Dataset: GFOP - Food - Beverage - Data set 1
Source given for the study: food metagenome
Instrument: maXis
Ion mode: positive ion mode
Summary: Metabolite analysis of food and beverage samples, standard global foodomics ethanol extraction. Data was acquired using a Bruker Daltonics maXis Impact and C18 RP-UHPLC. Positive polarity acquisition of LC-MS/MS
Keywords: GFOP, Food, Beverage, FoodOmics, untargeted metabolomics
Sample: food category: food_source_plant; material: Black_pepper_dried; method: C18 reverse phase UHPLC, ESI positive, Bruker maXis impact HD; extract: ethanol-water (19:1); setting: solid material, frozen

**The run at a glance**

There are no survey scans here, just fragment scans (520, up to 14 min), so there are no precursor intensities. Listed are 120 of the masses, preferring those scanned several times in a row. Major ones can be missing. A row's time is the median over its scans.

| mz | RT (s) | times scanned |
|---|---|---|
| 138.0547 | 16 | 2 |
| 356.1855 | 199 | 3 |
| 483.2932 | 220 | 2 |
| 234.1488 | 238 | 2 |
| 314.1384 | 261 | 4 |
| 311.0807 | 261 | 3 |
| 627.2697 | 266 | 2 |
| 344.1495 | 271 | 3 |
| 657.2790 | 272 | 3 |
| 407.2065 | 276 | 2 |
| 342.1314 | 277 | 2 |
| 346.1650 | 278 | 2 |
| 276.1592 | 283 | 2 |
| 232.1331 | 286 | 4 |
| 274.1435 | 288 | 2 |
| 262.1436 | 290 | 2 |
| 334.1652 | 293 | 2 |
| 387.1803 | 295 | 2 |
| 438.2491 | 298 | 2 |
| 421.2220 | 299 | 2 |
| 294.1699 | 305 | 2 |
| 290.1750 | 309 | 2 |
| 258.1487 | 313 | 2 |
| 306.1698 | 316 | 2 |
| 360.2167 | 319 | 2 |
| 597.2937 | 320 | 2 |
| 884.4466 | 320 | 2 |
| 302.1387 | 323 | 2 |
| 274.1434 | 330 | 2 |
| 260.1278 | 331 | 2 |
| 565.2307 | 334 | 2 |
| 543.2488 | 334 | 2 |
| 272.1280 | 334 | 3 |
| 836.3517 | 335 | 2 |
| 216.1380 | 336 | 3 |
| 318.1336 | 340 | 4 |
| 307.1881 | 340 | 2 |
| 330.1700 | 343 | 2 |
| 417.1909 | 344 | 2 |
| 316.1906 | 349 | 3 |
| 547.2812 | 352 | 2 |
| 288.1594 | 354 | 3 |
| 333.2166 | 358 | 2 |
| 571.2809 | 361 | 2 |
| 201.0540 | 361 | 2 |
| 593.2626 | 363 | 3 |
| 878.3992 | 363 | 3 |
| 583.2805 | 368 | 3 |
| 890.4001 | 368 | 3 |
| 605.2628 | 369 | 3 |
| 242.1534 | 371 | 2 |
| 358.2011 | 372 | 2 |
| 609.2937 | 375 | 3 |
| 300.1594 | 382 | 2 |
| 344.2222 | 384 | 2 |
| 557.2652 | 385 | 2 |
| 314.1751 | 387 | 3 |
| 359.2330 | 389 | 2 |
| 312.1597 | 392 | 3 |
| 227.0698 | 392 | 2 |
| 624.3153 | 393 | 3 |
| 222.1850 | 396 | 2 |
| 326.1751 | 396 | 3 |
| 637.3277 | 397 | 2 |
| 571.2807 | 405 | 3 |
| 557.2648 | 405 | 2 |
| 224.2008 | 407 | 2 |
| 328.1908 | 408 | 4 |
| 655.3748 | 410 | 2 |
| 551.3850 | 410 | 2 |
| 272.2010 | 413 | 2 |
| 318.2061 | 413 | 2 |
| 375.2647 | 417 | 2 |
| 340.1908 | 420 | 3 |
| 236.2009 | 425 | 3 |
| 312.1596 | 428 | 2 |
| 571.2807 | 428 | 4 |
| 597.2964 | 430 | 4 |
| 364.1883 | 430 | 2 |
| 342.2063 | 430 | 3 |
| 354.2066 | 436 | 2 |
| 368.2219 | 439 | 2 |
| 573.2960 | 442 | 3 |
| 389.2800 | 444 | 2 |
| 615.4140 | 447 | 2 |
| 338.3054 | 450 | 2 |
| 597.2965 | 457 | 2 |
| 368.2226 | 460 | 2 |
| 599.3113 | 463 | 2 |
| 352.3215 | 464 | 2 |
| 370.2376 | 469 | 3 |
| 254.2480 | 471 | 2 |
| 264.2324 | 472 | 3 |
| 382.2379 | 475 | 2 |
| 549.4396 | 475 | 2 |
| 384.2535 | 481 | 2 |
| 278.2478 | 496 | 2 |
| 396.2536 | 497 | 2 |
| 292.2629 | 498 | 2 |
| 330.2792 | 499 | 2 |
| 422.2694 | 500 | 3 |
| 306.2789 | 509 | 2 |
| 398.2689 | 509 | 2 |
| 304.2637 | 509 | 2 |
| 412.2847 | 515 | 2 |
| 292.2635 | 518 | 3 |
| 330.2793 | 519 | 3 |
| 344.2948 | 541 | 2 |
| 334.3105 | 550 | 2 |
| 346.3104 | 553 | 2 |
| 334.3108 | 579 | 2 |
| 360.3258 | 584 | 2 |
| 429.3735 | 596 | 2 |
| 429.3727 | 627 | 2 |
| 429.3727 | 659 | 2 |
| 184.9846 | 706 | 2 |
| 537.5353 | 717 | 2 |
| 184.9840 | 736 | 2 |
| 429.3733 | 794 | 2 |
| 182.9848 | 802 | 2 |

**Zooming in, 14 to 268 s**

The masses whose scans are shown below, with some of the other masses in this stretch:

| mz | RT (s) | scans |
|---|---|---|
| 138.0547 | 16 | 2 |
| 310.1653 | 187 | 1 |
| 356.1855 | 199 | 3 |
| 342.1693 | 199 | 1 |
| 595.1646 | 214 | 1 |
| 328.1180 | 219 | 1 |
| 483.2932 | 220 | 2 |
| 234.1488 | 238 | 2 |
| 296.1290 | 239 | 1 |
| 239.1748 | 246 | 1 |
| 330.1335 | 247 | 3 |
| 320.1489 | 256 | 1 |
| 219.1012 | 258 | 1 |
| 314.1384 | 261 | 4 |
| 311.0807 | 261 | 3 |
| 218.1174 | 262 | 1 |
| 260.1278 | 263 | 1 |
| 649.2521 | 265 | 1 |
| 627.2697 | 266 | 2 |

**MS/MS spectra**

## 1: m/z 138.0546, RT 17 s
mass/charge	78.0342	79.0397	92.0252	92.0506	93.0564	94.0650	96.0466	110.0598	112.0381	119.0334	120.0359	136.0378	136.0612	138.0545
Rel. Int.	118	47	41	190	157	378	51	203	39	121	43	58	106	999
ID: The ion is C7H8NO2+. (p = 1.00). Class: Pyridines and derivatives.
Annotated peaks: 78.0342: C5H4N+ (C2H4O2 lost) | 92.0252: C6H4O+• | 93.0564: C6H7N+• | 94.0650: C6H8N+ (CO2 lost) | 110.0598: C6H8NO+ (CO lost) | 112.0381: C5H6NO2+ (C2H2 lost) | 138.0545: C7H8NO2+ (precursor)

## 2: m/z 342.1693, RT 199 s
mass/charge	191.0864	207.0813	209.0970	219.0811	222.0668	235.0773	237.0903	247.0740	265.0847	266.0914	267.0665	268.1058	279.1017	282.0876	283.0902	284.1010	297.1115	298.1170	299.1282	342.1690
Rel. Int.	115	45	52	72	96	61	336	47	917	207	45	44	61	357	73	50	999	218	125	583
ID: The ion is C20H24NO4+. (p = 1.00). Class: Aporphines.
Annotated peaks: 237.0903: C16H13O2+ | 247.0740: C17H11O2+ | 265.0847: C17H13O3+ | 279.1017: C18H15O3+ | 282.0876: C17H14O4+• | 297.1115: C18H17O4+ (C2H7N lost) | 299.1282: C18H19O4+ (C2H5N lost) | 342.1690: C20H24NO4+ (precursor)

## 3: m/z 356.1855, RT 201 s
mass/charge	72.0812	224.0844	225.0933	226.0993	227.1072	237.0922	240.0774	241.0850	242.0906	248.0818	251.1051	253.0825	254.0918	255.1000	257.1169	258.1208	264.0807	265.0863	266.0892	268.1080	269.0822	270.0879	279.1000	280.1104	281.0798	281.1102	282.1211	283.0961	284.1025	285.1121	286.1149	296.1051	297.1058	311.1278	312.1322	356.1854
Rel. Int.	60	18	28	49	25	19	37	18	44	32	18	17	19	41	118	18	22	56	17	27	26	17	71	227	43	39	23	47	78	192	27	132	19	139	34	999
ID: The ion is C21H26NO4+. (p = 1.00).
Annotated peaks: 72.0812: C4H10N+ | 240.0774: C15H12O3+• | 241.0850: C15H13O3+ | 251.1051: C17H15O2+ | 255.1000: C16H15O3+ | 257.1169: C16H17O3+ (C5H9NO lost) | 268.1080: C17H16O3+• | 279.1000: C18H15O3+ | 283.0961: C17H15O4+ (C4H11N lost) | 284.1025: C17H16O4+• | 285.1121: C17H17O4+ (C4H9N lost) | 311.1278: C19H19O4+ (C2H7N lost) | 356.1854: C21H26NO4+ (precursor)

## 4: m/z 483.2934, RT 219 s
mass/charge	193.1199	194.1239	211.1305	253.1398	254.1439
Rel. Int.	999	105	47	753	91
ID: Ion formula probably C24H44NaO8+. (p = 0.75).
Annotated peaks: 193.1199: C10H18NaO2+ | 211.1305: C10H20NaO3+ | 253.1398: C12H22NaO4+

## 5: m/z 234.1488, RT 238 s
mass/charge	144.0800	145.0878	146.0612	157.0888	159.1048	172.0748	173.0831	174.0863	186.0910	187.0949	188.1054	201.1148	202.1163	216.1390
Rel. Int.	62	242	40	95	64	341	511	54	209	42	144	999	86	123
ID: The ion is C14H20NO2+. (p = 1.00). Class: Indoles and derivatives.
Annotated peaks: 144.0800: C10H10N+ (C4H10O2 lost) | 145.0878: C10H11N+• | 172.0748: C11H10NO+ | 173.0831: C11H11NO+• | 186.0910: C12H12NO+ | 201.1148: C13H15NO+•

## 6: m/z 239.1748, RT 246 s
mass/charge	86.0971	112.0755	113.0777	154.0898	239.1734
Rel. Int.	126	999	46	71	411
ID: Fragments with one fitting formula: 112.0755 C6H10NO+. Formula candidates: C13H23N2O2+, score 0.12.

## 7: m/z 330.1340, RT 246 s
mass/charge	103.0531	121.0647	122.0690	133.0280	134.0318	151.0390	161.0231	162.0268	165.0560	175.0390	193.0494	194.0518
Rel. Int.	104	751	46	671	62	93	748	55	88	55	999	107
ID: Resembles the [M+H]+ spectrum of feruloyltyramine (COc1cc(C=CC(=O)NCCc2ccc(O)cc2)ccc1O, m/z 314.1387); the precursor differs by +O. Ion C18H20NO5+, neutral C18H19NO5. Most simply an extra oxygen (hydroxylated or oxidized form), position undetermined. The scaffold is a hypothesis.
Annotated peaks: 103.0531: C8H7+ | 121.0647: C8H9O+ | 133.0280: C8H5O2+ | 151.0390: C8H7O3+ | 161.0231: C9H5O3+ | 193.0494: C10H9O4+

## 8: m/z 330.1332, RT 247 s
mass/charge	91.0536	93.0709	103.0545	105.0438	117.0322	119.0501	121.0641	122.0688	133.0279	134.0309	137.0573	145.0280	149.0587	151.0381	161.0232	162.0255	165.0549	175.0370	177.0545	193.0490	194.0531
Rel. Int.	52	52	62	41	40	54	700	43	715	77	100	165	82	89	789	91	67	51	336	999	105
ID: The ion is C18H20NO5+. (p = 0.99).
Annotated peaks: 91.0536: C7H7+ | 103.0545: C8H7+ | 117.0322: C8H5O+ | 121.0641: C8H9O+ | 133.0279: C8H5O2+ | 145.0280: C9H5O2+ | 149.0587: C9H9O2+ | 151.0381: C8H7O3+ | 161.0232: C9H5O3+ | 165.0549: C9H9O3+ | 177.0545: C10H9O3+ | 193.0490: C10H9O4+

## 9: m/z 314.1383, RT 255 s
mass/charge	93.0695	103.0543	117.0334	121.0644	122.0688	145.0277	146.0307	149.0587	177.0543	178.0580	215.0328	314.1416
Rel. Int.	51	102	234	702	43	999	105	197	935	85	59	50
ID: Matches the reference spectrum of feruloyltyramine. Formula C18H19NO4, ion [M+H]+, structure c1(CCNC(=O)C=Cc2ccc(O)c(OC)c2)ccc(O)cc1. Belongs to Phenols.
Annotated peaks: 93.0695: C7H9+ | 103.0543: C8H7+ | 117.0334: C8H5O+ | 121.0644: C8H9O+ (*CCc1ccc(O)cc1) | 145.0277: C9H5O2+ | 149.0587: C9H9O2+ (*C=Cc1ccc(O)c(OC)c1) | 177.0543: C10H9O3+ feruloyl acylium | 314.1416: C18H20NO4+ (precursor)

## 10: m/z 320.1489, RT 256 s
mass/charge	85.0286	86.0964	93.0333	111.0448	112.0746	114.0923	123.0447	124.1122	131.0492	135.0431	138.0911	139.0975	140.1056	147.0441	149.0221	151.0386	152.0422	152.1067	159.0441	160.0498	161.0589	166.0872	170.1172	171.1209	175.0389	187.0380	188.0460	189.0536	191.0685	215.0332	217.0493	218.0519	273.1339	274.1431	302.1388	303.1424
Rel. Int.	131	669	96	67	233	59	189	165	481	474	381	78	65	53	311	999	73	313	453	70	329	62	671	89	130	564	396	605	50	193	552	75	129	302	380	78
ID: Tentatively O=C(C=CC(O)C(O)c1ccc2c(c1)OCO2)N1CCCCC1 (C17H21NO5, [M+H]+). (p = 0.56). Class: Benzodioxoles.
Annotated peaks: 85.0286: C4H5O2+ | 86.0964: C5H12N+ | 93.0333: C6H5O+ | 111.0448: C6H7O2+ | 112.0746: C6H10NO+ | 123.0447: C7H7O2+ | 124.1122: C8H14N+ | 131.0492: C9H7O+ | 138.0911: C8H12NO+ | 147.0441: C9H7O2+ | 149.0221: C8H5O3+ | 151.0386: C8H7O3+ | 152.1067: C9H14NO+ | 159.0441: C10H7O2+ | 161.0589: C10H9O2+ | 170.1172: C9H16NO2+ | 175.0389: C10H7O3+ | 187.0380: C11H7O3+ | 188.0460: C11H8O3+• | 189.0536: C11H9O3+ | 217.0493: C12H9O4+ | 274.1431: C16H20NO3+ (CH2O2 lost) | 302.1388: C17H20NO4+ (H2O lost)
Candidates for C17H21NO5 [M+H]+, with the chance of each: O=C(C=CC(O)C(O)c1ccc2c(c1)OCO2)N1CCCCC1: 56% | O=C(C(O)C(O)C=Cc1ccc2c(c1)OCO2)N1CCCCC1: 8% | not listed: 36%

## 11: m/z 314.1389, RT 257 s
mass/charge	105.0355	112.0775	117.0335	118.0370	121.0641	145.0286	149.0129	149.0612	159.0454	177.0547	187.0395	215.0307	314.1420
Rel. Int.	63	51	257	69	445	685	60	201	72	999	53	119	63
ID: feruloyltyramine, C18H19NO4, [M+H]+, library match (level 2). SMILES COc1cc(C=CC(=O)NCCc2ccc(O)cc2)ccc1O. (Benzenoids > Phenols).
Annotated peaks: 117.0335: C8H5O+ | 121.0641: C8H9O+ (*CCc1ccc(O)cc1) | 145.0286: C9H5O2+ | 177.0547: C10H9O3+ feruloyl acylium

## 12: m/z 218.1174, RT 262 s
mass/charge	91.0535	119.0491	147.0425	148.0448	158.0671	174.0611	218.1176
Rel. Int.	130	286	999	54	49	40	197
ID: Ion formula probably C13H16NO2+. The call may need more than this one scan. Much of the strong signal is not assigned to this ion.

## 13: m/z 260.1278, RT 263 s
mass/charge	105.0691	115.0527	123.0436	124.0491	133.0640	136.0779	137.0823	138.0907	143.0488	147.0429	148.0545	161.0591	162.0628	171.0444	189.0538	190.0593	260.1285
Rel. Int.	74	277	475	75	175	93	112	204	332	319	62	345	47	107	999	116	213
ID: Likely formula C15H17NO3 ([M+H]+, ion C15H18NO3+). (p = 0.94).
Annotated peaks: 105.0691: C8H9+ | 123.0436: C7H7O2+ | 133.0640: C9H9O+ | 137.0823: C8H11NO+• | 138.0907: C8H12NO+ | 143.0488: C10H7O+ | 147.0429: C9H7O2+ | 161.0591: C10H9O2+ (C5H9NO lost) | 171.0444: C11H7O2+ (C4H11NO lost) | 189.0538: C11H9O3+ (C4H9N lost) | 260.1285: C15H18NO3+ (precursor)
Candidates for C15H17NO3 [M+H]+, with the chance of each: O=C(C=CC=Cc1ccc(O)c(O)c1)N1CCCC1 (in silico): 17% | not listed: 83%

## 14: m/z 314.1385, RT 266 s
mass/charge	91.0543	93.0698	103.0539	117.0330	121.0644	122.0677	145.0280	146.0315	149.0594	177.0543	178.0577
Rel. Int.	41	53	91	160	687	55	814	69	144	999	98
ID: [M+H]+, C18H19NO4, N(CCc1ccc(O)cc1)C(=O)C=Cc1ccc(O)c(OC)c1, feruloyltyramine [level 2]. Class: Benzenoids > Phenols.
Annotated peaks: 91.0543: C7H7+ benzyl/tropylium | 93.0698: C7H9+ | 103.0539: C8H7+ | 117.0330: C8H5O+ | 121.0644: C8H9O+ (*CCc1ccc(O)cc1) | 145.0280: C9H5O2+ | 149.0594: C9H9O2+ (*C=Cc1ccc(O)c(OC)c1) | 177.0543: C10H9O3+ feruloyl acylium

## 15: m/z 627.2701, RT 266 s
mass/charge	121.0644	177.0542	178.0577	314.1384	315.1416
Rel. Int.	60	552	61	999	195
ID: The ion is C36H39N2O8+. (p = 1.00). Class: Phenols.
Annotated peaks: 121.0644: C8H9O+ | 177.0542: C10H9O3+ | 314.1384: C18H20NO4+

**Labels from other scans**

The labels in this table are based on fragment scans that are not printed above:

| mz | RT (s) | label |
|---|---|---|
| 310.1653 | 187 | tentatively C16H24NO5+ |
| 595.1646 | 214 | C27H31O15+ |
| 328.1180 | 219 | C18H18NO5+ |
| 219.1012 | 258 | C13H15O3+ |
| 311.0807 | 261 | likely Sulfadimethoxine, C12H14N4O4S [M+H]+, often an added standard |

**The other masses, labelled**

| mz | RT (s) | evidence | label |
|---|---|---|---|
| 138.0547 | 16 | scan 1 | C7H8NO2+ |
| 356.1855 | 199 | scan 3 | C21H26NO4+ |
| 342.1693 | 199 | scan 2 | C20H24NO4+ |
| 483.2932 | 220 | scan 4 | tentatively C24H44NaO8+ |
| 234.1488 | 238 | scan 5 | C14H20NO2+ |
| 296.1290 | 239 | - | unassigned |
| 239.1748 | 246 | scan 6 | unassigned |
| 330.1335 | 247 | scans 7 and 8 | probably C18H19NO5 [M+H]+ |
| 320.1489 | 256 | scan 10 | tentatively O=C(C=CC(O)C(O)c1ccc2c(c1)OCO2)N1CCCCC1, C17H21NO5 [M+H]+ |
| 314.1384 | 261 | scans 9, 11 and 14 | putatively feruloyltyramine, C18H19NO4 [M+H]+ |
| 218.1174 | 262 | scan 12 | tentatively C13H16NO2+ (the spectrum may be mixed) |
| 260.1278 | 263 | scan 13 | probably C15H17NO3 [M+H]+ |
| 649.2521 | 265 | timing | probably [2M+Na]+ of the molecule that gives 314.1384 (putatively feruloyltyramine) |
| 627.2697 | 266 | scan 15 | C36H39N2O8+ |

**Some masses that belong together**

- At 261 s, 2 masses probably come from one molecule, putatively feruloyltyramine (C18H19NO4): 314.1384 [M+H]+ and 649.2521 [2M+Na]+.